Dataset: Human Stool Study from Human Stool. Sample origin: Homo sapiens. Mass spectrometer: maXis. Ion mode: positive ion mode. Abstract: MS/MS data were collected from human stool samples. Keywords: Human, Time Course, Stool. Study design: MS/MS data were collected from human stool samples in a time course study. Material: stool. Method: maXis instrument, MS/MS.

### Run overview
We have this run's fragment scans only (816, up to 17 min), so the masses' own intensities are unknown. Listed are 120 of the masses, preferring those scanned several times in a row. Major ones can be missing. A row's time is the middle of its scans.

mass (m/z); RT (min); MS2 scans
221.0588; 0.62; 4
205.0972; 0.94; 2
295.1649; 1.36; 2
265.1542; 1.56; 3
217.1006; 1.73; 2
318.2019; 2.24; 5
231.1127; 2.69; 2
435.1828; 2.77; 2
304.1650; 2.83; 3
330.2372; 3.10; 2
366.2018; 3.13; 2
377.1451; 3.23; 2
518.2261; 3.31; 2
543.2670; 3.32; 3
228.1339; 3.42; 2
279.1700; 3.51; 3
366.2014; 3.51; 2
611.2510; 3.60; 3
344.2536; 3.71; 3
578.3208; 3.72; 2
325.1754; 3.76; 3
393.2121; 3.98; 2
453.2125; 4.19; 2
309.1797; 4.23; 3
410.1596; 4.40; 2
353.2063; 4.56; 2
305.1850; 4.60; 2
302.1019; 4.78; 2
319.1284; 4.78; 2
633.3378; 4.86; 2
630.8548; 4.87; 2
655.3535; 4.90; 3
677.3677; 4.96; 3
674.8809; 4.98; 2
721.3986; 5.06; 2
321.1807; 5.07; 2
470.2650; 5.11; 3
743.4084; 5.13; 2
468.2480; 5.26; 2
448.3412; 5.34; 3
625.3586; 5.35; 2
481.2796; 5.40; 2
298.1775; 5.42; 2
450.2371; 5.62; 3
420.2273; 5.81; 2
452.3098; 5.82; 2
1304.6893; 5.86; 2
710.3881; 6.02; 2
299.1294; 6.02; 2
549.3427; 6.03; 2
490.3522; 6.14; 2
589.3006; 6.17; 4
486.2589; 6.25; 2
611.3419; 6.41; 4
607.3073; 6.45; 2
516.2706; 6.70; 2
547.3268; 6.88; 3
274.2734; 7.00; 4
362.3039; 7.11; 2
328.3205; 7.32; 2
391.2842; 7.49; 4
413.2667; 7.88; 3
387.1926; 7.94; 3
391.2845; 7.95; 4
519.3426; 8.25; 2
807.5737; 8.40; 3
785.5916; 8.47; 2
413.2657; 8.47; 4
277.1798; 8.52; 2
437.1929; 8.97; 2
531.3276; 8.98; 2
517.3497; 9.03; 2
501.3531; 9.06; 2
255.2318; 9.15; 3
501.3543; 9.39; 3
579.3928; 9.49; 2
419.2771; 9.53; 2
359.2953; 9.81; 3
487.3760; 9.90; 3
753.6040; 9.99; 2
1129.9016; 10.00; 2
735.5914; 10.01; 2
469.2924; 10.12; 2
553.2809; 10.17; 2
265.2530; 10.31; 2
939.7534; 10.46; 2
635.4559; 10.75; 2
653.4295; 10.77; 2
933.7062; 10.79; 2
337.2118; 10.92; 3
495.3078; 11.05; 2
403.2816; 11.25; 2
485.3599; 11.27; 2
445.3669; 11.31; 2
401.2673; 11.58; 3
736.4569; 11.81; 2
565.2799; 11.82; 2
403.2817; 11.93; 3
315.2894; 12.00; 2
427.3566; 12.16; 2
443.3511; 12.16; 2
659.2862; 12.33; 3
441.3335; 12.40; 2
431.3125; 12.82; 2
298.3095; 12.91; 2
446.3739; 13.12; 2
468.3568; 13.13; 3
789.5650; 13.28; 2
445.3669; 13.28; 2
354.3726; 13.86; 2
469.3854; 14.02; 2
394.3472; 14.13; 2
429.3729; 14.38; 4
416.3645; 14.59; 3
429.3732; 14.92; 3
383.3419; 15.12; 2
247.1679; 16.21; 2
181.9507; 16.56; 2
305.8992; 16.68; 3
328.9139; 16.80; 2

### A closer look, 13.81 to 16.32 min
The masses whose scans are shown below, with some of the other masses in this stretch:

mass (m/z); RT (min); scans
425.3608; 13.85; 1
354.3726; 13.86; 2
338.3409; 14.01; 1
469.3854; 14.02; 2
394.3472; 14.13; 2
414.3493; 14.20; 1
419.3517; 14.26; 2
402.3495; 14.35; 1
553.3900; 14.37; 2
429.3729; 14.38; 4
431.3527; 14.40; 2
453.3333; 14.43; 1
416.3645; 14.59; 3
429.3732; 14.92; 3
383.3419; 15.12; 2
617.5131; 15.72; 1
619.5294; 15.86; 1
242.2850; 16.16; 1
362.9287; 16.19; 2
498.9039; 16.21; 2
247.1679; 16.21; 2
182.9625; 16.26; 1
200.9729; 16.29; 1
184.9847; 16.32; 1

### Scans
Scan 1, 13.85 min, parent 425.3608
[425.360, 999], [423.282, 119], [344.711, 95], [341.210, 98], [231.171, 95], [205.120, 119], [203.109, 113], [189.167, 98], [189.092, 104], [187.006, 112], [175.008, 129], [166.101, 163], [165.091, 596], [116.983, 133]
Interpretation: Formula: undetermined. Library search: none.

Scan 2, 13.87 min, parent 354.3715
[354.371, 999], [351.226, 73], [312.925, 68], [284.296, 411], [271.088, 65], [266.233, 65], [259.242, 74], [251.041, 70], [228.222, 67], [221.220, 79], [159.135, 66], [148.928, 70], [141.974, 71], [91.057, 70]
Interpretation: Tentative composition C23H48NO+. A better scan would help confirm this.

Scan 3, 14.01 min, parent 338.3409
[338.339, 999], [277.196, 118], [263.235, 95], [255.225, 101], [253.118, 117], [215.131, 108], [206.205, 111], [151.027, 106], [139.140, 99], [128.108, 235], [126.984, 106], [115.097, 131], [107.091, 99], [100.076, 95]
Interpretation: Fragments with one fitting formula: 128.108 C7H14NO+, 115.097 C4H11N4+, 100.076 C5H10NO+. Formula: undetermined. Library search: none.

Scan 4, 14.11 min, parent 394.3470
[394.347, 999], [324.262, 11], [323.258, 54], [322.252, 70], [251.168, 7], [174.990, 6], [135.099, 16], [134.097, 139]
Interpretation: Likely DODPA, CC(C)(C)CC(C)(C)c1ccc(Nc2ccc(C(C)(C)CC(C)(C)C)cc2)cc1 (C28H43N, [M+H]+). Class: Benzene and substituted derivatives.
Ranked candidates for C28H43N [M+H]+:
  0.71 DODPA, CC(C)(C)CC(C)(C)c1ccc(Nc2ccc(C(C)(C)CC(C)(C)C)cc2)cc1
  0.12 CCCCCC(C)(C)c1ccc(Nc2ccc(C(C)(C)CCCCC)cc2)cc1
  0.04 CCC(C)(C)C(C)(C)c1ccc(Nc2ccc(C(C)(C)C(C)(C)CC)cc2)cc1
  0.13 none of these
Peak assignments:
  m/z 134.097 C9H12N+
  m/z 322.252 C23H32N+ (loss of C5H12)
  m/z 394.347 C28H44N+ (precursor)

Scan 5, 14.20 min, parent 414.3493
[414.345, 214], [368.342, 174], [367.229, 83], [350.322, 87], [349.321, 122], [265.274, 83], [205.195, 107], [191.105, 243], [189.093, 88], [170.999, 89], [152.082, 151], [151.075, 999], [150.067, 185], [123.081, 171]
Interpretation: Formula candidates: C26H44N3O+ 0.23; C24H49NO2P+ 0.15. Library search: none.

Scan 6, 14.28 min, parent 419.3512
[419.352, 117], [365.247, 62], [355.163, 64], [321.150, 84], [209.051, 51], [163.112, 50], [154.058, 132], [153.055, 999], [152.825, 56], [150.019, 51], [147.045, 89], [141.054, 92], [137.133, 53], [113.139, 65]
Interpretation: Likely formula C27H46O3 ([M+H]+, ion C27H47O3+).
Peak assignments:
  m/z 137.133 C10H17+
  m/z 141.054 C7H9O3+
  m/z 147.045 C9H7O2+
  m/z 153.055 C8H9O3+
  m/z 163.112 C11H15O+
  m/z 419.352 C27H47O3+ (precursor)

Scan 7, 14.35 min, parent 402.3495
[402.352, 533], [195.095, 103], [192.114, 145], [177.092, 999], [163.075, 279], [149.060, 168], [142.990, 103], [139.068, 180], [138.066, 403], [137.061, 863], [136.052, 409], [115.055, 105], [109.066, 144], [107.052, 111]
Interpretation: Fragments with one fitting formula: 115.055 C9H7+. Formula: undetermined. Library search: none.

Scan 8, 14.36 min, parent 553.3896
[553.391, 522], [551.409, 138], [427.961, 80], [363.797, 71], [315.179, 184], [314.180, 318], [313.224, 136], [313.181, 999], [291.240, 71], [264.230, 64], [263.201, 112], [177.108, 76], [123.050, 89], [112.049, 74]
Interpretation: Tentative composition C30H58NaO5S+. A better scan would help confirm this.
Ranked candidates for C30H58O5S [M+Na]+:
  0.24 Didodecyl 3,3'-sulphinylbispropionate, CCCCCCCCCCCCOC(=O)CC[S+]([O-])CCC(=O)OCCCCCCCCCCCC
  0.76 none of these
Peak assignments:
  m/z 263.201 C17H27O2+
  m/z 313.181 C15H30NaO3S+
  m/z 553.391 C30H58NaO5S+ (precursor)

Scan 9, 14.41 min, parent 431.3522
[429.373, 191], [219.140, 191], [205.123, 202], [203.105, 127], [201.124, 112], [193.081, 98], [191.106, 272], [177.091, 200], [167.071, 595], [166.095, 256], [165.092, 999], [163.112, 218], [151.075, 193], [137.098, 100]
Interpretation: Formula candidates: C28H47O3+ 0.77. Under C28H47O3+: assigned ions: 219.140 C14H19O2+, 205.123 C13H17O2+, 191.106 C12H15O2+, 177.091 C11H13O2+, 167.071 C9H11O3+, 165.092 C10H13O2+, 163.112 C11H15O+, 151.075 C9H11O2+. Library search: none.

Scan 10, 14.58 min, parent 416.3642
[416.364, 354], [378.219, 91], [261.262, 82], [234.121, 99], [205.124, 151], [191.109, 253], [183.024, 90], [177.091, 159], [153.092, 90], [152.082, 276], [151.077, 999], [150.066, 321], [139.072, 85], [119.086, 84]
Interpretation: Fragments with one fitting formula: 119.086 C9H11+. Formula: undetermined. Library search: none.

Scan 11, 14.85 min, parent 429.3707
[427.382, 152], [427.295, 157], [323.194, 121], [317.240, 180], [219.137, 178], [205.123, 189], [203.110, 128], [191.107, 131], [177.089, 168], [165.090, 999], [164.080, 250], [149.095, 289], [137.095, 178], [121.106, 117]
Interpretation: Tentative composition C29H49O2+.

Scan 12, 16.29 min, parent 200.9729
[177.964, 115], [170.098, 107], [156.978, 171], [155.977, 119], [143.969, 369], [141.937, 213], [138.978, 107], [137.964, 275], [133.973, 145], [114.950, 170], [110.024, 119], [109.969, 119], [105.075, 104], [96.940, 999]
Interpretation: Formula: undetermined. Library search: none.

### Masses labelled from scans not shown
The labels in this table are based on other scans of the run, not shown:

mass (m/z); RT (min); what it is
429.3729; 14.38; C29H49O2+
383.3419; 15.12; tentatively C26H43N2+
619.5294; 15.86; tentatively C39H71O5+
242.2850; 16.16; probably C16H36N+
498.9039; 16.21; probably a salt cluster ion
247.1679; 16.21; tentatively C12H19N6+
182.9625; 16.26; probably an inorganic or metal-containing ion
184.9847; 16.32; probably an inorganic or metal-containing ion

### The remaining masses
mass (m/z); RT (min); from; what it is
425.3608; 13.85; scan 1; unknown
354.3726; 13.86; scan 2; tentatively C23H48NO+
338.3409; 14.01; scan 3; unknown
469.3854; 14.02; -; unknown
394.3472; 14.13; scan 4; likely DODPA, C28H43N [M+H]+, usually a lab contaminant
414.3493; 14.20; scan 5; unknown
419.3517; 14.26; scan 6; probably C27H46O3 [M+H]+
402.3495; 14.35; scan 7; unknown
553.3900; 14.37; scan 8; tentatively C30H58NaO5S+
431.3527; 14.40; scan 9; unknown
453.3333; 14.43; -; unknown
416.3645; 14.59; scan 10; unknown
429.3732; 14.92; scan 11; tentatively C29H49O2+
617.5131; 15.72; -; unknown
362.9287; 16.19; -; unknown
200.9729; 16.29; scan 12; unknown